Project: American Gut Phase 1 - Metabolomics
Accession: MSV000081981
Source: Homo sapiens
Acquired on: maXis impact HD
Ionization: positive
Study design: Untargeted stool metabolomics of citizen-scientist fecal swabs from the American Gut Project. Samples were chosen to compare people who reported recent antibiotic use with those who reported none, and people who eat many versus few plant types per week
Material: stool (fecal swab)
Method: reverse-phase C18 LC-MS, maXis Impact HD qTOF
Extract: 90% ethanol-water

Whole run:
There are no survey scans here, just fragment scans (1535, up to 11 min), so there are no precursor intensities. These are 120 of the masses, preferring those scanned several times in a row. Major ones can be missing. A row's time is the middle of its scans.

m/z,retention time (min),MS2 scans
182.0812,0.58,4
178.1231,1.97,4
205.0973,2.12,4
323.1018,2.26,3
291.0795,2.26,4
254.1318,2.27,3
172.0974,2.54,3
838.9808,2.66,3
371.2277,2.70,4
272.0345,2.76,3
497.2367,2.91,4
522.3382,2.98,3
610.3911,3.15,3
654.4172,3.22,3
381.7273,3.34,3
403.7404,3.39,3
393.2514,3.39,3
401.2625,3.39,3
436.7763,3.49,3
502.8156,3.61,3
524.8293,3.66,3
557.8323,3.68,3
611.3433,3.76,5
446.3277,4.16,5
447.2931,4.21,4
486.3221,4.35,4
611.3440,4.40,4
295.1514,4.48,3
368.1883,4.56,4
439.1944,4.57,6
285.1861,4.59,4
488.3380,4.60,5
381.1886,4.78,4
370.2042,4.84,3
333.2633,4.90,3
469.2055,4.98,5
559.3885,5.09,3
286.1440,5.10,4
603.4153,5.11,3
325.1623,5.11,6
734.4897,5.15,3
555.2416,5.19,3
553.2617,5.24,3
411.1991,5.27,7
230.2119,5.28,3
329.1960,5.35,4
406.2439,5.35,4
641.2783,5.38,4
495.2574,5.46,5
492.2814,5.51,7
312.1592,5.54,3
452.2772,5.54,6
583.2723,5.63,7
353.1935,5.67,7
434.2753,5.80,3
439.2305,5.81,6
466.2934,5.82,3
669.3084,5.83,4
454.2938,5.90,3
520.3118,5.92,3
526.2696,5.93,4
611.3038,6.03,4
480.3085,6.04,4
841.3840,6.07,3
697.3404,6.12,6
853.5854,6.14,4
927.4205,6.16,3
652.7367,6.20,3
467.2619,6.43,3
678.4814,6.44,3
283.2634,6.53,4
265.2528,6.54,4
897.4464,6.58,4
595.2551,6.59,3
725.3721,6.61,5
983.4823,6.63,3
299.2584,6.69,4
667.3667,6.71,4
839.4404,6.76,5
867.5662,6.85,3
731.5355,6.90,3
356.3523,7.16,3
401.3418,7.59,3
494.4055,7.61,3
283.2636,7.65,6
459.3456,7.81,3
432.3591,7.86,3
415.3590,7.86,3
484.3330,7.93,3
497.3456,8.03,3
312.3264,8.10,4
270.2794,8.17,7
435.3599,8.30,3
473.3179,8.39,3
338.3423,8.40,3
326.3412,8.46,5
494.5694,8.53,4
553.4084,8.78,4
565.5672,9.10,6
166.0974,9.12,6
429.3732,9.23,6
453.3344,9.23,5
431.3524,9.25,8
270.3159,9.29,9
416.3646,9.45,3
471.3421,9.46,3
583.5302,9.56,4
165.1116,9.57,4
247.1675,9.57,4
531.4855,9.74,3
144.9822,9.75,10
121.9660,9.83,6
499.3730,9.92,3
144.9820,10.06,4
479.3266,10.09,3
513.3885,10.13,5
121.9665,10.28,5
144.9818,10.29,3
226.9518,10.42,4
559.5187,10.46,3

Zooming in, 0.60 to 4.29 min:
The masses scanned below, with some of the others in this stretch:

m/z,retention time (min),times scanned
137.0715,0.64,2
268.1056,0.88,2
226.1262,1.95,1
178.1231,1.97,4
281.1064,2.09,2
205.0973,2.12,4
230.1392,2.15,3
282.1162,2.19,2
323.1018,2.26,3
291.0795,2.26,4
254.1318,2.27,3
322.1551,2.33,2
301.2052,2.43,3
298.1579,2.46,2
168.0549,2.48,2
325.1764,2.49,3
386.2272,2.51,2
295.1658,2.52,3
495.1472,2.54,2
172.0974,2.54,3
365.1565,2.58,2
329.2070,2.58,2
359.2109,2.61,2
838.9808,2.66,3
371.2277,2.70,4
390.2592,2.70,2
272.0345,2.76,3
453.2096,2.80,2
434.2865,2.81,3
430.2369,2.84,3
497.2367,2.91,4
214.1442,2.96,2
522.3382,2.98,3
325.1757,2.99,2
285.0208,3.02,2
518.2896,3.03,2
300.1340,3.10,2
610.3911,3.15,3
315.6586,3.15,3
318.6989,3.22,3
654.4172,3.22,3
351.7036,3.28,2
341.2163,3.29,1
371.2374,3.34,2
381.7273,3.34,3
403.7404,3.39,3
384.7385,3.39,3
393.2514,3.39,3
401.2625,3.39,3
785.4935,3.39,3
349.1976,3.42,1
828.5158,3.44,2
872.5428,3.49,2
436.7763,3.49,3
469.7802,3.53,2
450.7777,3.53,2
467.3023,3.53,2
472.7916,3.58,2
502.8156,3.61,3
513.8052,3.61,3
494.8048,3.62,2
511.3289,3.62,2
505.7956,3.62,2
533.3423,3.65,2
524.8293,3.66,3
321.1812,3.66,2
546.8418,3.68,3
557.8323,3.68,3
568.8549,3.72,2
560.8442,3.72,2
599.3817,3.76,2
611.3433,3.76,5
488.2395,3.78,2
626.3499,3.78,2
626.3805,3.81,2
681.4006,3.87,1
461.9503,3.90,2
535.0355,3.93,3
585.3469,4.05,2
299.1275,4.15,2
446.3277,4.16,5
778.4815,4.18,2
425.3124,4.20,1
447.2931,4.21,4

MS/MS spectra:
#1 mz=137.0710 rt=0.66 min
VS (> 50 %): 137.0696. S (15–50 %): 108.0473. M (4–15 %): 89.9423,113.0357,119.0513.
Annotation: The ion is C7H9N2O+.

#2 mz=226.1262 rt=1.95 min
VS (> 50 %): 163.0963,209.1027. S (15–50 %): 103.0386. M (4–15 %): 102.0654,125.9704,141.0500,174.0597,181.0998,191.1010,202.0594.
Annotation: By mass alone: 102.0654 C3H8N3O+. No formula scored well. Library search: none.

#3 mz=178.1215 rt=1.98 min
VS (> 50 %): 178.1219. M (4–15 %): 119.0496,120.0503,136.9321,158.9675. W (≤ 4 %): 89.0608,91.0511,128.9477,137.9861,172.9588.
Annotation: Tentative composition C11H16NO+. This scan alone may not settle the call.

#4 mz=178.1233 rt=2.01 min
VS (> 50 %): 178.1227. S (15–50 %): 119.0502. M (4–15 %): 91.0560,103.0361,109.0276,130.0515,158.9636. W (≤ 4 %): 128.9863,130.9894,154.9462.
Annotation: The ion is C11H16NO+. This scan alone may not settle the call.

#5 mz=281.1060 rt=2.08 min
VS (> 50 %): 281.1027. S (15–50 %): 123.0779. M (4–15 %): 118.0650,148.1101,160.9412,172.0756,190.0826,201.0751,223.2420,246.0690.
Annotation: Losses from the precursor: H2O + NH3 to 246.0690. By mass alone: 118.0650 C8H8N+. No formula scored well. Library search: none.

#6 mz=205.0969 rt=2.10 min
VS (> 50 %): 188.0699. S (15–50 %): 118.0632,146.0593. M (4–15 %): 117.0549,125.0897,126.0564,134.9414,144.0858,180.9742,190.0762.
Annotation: [M+H]+ of C11H12N2O2, probably Tryptophan, NC(Cc1c[nH]c2ccccc12)C(=O)O. Class: Indoles and derivatives. This scan alone may not settle the call.
Peak assignments: 188.0699: C11H10NO2+ (loss of NH3) | 146.0593: C9H8NO+ (loss of C2H5NO)
Ranked candidates for C11H12N2O2 [M+H]+: Tryptophan, NC(Cc1c[nH]c2ccccc12)C(=O)O 79% | not listed 21%

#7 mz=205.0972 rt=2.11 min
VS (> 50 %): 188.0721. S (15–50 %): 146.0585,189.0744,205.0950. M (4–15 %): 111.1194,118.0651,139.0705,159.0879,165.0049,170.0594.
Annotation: The ion is C11H13N2O2+. This scan alone may not settle the call.

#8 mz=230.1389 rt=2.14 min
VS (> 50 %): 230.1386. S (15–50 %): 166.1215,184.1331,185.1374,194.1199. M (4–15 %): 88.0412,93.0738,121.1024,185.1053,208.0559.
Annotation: The ion is C11H20NO4+.

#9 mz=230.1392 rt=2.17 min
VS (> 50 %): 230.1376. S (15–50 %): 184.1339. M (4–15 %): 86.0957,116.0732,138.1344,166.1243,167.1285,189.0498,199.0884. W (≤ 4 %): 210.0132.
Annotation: Ion C11H20NO4+, likely [M+H]+ of C11H19NO4; structure open. Class: Carboxylic acids and derivatives. This scan alone may not settle the call.
Peak assignments: 230.1376: C11H20NO4+ (precursor) | 184.1339: C10H18NO2+ (loss of CH2O2) | 86.0957: C5H12N+

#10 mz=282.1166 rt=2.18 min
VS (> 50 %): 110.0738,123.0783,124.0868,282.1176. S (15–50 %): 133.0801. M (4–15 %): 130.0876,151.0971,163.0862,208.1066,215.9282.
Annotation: Tentative composition C13H17N2O5+. The selected precursor is its M+1 isotope peak.

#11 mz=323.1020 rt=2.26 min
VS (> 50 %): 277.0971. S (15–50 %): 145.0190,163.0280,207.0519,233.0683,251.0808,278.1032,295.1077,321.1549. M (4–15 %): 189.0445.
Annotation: Tentative composition C18H15N2O4+.
Peak assignments: 295.1077: C17H15N2O3+ (loss of CO) | 277.0971: C17H13N2O2+ (loss of CH2O2) | 251.0808: C15H11N2O2+ (loss of C3H4O2) | 233.0683: C12H11NO4+• | 207.0519: C10H9NO4+•

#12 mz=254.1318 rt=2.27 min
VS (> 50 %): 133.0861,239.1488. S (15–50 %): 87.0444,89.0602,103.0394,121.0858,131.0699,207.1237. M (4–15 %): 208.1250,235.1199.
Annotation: No formula scored well. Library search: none.

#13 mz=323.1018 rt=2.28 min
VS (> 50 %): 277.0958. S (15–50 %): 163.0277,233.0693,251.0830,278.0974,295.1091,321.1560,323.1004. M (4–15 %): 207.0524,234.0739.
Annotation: Tentative composition C16H16N2NaO4+. This scan alone may not settle the call.
Peak assignments: 323.1004: C16H16N2NaO4+ (precursor) | 277.0958: C15H14N2NaO2+ (loss of CH2O2) | 234.0739: C10H13NNaO4+ (loss of C6H3N) | 207.0524: C11H8N2NaO+
Ranked candidates for C16H16N2O4 [M+Na]+: Phenmedipham, COC(=O)Nc1cccc(OC(=O)Nc2cccc(C)c2)c1 16% | not listed 84%

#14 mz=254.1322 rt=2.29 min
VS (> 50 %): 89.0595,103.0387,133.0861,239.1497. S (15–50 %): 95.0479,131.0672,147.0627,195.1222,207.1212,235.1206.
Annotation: No formula scored well. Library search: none.

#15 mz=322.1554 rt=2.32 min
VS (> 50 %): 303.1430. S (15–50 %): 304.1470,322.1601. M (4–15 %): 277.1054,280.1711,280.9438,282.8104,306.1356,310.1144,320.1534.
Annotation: No formula scored well. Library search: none.

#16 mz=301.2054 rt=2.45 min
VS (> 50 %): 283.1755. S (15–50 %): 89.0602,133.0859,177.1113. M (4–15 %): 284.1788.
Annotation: By mass alone: 89.0602 C4H9O2+. No formula scored well. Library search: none.

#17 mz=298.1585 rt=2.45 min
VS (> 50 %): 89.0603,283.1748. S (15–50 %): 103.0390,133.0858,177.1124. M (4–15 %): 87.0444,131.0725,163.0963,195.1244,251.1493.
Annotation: By mass alone: 89.0603 C4H9O2+, 87.0444 C4H7O2+. No formula scored well. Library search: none.

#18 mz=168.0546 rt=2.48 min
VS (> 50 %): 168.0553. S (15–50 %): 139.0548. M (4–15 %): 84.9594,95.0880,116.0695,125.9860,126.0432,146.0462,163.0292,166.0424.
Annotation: Losses from the precursor: C2H2O to 126.0432. No formula scored well. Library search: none.

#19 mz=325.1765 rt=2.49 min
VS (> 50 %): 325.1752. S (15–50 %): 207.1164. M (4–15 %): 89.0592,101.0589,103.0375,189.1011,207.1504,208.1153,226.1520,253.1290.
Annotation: Tentative composition C16H25N2O5+. This scan alone may not settle the call.

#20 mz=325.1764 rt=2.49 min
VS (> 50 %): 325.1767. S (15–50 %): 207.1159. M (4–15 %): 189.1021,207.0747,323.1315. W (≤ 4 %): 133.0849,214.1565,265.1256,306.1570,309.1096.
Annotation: Tentative composition C16H25N2O5+. This scan alone may not settle the call.

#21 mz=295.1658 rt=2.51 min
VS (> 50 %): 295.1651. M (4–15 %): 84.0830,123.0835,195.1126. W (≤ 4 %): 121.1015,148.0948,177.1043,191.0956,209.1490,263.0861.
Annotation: The ion is C15H23N2O4+. This scan alone may not settle the call.

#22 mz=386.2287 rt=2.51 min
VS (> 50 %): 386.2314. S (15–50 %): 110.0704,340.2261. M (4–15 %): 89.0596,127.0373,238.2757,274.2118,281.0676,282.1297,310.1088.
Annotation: By mass alone: 110.0704 C5H8N3+, 89.0596 C4H9O2+. No formula scored well. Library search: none.

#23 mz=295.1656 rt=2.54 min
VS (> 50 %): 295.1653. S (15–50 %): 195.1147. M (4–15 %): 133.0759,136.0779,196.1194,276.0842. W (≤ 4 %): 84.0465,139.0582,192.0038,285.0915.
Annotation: Tentative composition C15H23N2O4+. This scan alone may not settle the call.

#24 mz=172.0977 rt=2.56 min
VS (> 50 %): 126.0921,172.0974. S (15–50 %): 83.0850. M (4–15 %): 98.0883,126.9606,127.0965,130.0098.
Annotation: The ion is C8H14NO3+. This scan alone may not settle the call.

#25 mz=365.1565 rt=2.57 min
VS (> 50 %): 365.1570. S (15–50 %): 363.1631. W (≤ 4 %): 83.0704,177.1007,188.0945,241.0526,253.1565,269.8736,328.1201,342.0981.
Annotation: No formula scored well. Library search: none.

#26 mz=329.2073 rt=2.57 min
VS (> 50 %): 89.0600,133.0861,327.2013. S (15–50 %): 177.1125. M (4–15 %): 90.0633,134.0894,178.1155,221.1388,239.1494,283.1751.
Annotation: By mass alone: 133.0861 C6H13O3+, 89.0600 C4H9O2+. No formula scored well. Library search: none.

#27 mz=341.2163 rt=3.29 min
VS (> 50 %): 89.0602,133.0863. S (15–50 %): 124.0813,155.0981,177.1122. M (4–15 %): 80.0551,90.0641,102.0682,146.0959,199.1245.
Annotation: By mass alone: 146.0959 C10H12N+, 133.0863 C6H13O3+, 89.0602 C4H9O2+. Tentative formulas, best first: C15H33O8+ 0.31. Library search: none.

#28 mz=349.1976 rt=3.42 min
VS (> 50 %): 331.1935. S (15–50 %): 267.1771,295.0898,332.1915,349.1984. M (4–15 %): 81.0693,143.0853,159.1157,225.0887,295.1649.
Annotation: Losses from the precursor: 3 H2O to 295.1649. By mass alone: 159.1157 C12H15+, 143.0853 C11H11+, 81.0693 C6H9+. No formula scored well. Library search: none.

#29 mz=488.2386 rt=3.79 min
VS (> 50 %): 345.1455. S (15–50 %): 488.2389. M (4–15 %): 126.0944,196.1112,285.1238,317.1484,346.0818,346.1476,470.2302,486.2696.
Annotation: The ion is C25H34N3O7+. This scan alone may not settle the call.
Peak assignments: 488.2389: C25H34N3O7+ (precursor) | 470.2302: C25H32N3O6+ (loss of H2O) | 345.1455: C18H21N2O5+ | 317.1484: C17H21N2O4+ | 285.1238: C16H17N2O3+ | 196.1112: C14H14N+

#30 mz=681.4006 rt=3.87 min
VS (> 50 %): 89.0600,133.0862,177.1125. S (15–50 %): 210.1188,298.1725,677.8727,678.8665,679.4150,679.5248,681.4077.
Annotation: By mass alone: 133.0862 C6H13O3+, 89.0600 C4H9O2+. No formula scored well. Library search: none.

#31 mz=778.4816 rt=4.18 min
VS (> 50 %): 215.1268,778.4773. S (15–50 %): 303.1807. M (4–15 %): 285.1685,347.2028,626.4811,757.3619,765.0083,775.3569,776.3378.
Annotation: The ion is C35H72NO17+. This scan alone may not settle the call.

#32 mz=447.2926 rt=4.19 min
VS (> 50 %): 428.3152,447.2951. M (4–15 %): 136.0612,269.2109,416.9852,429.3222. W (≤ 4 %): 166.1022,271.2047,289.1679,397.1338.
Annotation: Tentative composition C21H44NaO8+. Another ion of the same compound would help confirm this.

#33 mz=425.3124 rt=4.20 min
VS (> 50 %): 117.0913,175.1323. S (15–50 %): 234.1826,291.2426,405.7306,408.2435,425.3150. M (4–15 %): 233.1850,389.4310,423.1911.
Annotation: [M+H]+ of C21H44O8, probably PPG (7), CC(O)COC(C)COC(C)COC(C)COC(C)COC(C)COC(C)CO.
Peak assignments: 425.3150: C21H45O8+ (precursor) | 175.1323: C9H19O3+ | 117.0913: C6H13O2+
Ranked candidates for C21H44O8 [M+H]+: PPG (7), CC(O)COC(C)COC(C)COC(C)COC(C)COC(C)COC(C)CO 82% | not listed 18%

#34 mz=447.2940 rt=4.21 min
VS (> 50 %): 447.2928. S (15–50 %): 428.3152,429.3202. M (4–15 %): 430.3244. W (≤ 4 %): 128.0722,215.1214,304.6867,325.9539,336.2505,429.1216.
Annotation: Appears at about the same time as scan 33, and together they fit one molecule, C21H44O8, as [M+H]+ there and [M+Na]+ here. The ion is then C21H44NaO8+.

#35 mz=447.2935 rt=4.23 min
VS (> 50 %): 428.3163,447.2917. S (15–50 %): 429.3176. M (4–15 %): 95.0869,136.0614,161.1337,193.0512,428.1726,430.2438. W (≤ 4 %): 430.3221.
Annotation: Elutes with scan 33, and together they fit one molecule, C21H44O8, as [M+H]+ there and [M+Na]+ here. The ion is then C21H44NaO8+.

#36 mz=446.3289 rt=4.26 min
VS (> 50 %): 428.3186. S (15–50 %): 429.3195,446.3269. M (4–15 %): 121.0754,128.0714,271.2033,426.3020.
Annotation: The ion is C27H44NO4+. This scan alone may not settle the call.

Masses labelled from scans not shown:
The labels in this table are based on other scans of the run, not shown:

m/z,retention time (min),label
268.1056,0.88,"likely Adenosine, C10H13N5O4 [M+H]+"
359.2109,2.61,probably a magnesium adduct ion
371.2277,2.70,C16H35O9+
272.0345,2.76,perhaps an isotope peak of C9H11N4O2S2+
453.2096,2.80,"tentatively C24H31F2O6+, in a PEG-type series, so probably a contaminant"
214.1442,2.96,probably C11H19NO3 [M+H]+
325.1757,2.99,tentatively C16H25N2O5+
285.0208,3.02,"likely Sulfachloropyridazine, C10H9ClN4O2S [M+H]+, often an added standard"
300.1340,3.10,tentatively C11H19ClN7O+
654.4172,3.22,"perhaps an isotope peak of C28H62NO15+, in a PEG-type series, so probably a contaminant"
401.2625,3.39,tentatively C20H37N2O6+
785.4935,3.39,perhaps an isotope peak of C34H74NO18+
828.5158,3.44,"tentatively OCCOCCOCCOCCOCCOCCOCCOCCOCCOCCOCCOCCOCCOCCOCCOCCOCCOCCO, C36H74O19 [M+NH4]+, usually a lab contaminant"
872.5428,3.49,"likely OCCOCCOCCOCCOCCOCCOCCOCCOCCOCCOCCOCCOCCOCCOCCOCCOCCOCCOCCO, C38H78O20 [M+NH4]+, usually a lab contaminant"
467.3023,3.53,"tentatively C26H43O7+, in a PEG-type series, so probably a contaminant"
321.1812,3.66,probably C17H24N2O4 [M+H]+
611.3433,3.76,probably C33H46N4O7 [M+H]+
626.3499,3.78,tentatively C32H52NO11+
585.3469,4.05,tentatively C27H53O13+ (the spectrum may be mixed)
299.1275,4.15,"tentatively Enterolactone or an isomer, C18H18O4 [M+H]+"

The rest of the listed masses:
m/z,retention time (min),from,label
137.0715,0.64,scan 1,probably C7H9N2O+
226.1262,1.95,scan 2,unlabelled
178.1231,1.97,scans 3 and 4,tentatively C11H16NO+
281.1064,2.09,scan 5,unlabelled
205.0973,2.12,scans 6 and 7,"likely Tryptophan, C11H12N2O2 [M+H]+"
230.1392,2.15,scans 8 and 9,probably C11H19NO4 [M+H]+
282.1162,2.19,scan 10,perhaps an isotope peak of C13H17N2O5+
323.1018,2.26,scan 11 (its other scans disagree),tentatively C18H15N2O4+
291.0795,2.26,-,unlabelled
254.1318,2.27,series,"probably a PEG-type polymer or detergent, one of a series 44.026 Da apart in neutral mass"
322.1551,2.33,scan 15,unlabelled
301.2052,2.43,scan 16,unlabelled
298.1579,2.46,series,"probably a PEG-type polymer or detergent, one of a series 44.026 Da apart in neutral mass"
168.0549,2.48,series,"probably a PEG-type polymer or detergent, one of a series 44.026 Da apart in neutral mass"
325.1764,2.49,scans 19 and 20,tentatively C16H25N2O5+
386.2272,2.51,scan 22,unlabelled
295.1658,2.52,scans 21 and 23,probably C15H23N2O4+
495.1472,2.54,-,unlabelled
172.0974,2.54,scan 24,probably C8H14NO3+
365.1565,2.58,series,"probably a PEG-type polymer or detergent, one of a series 44.026 Da apart in neutral mass"
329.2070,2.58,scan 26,unlabelled
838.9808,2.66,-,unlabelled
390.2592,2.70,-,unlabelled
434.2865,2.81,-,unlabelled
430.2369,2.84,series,"probably a PEG-type polymer or detergent, one of a series 44.026 Da apart in neutral mass"
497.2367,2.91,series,"probably a PEG-type polymer or detergent, one of a series 44.026 Da apart in neutral mass"
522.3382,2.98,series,"probably a PEG-type polymer or detergent, one of a series 44.026 Da apart in neutral mass"
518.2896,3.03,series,"probably a PEG-type polymer or detergent, one of a series 44.026 Da apart in neutral mass"
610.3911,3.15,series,"probably a PEG-type polymer or detergent, one of a series 44.026 Da apart in neutral mass"
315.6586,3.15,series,"probably a PEG-type polymer or detergent, one of a series 44.026 Da apart in neutral mass"
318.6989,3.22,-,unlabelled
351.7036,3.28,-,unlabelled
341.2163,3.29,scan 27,unlabelled
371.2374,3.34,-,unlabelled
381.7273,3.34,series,"probably a PEG-type polymer or detergent, one of a series 44.026 Da apart in neutral mass"
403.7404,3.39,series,"probably a PEG-type polymer or detergent, one of a series 44.026 Da apart in neutral mass"
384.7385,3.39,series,"probably a PEG-type polymer or detergent, one of a series 44.026 Da apart in neutral mass"
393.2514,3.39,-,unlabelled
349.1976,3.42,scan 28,unlabelled
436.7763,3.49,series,"probably a PEG-type polymer or detergent, one of a series 44.026 Da apart in neutral mass"
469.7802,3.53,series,"probably a PEG-type polymer or detergent, one of a series 44.026 Da apart in neutral mass"
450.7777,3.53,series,"probably a PEG-type polymer or detergent, one of a series 44.026 Da apart in neutral mass"
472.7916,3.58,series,"probably a PEG-type polymer or detergent, one of a series 44.026 Da apart in neutral mass"
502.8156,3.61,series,"probably a PEG-type polymer or detergent, one of a series 44.026 Da apart in neutral mass"
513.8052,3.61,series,"probably a PEG-type polymer or detergent, one of a series 44.026 Da apart in neutral mass"
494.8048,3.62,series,"probably a PEG-type polymer or detergent, one of a series 44.026 Da apart in neutral mass"
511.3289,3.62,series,"probably a PEG-type polymer or detergent, one of a series 44.026 Da apart in neutral mass"
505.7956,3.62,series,"probably a PEG-type polymer or detergent, one of a series 44.026 Da apart in neutral mass"
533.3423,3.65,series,"probably a PEG-type polymer or detergent, one of a series 44.026 Da apart in neutral mass"
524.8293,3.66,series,"probably a PEG-type polymer or detergent, one of a series 44.026 Da apart in neutral mass"
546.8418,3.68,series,"probably a PEG-type polymer or detergent, one of a series 44.026 Da apart in neutral mass"
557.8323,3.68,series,"probably a PEG-type polymer or detergent, one of a series 44.026 Da apart in neutral mass"
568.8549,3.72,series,"probably a PEG-type polymer or detergent, one of a series 44.026 Da apart in neutral mass"
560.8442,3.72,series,"probably a PEG-type polymer or detergent, one of a series 44.026 Da apart in neutral mass"
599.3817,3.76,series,"probably a PEG-type polymer or detergent, one of a series 44.026 Da apart in neutral mass"
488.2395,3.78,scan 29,probably C25H34N3O7+
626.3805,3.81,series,"probably a PEG-type polymer or detergent, one of a series 44.026 Da apart in neutral mass"
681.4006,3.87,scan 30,unlabelled
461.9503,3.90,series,"probably a PEG-type polymer or detergent, one of a series 44.026 Da apart in neutral mass"
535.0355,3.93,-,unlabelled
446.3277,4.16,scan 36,probably C27H44NO4+
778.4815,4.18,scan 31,probably C35H72NO17+
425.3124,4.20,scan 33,"likely PPG (7), C21H44O8 [M+H]+, usually a lab contaminant"
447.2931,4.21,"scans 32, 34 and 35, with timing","probably [M+Na]+ of the molecule that gives 425.3124 (likely PPG (7)), usually a lab contaminant"

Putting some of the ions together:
- At 4.20 min, 2 masses probably come from one molecule, likely PPG (7) (C21H44O8), usually a lab contaminant: 425.3124 [M+H]+ and 447.2931 [M+Na]+.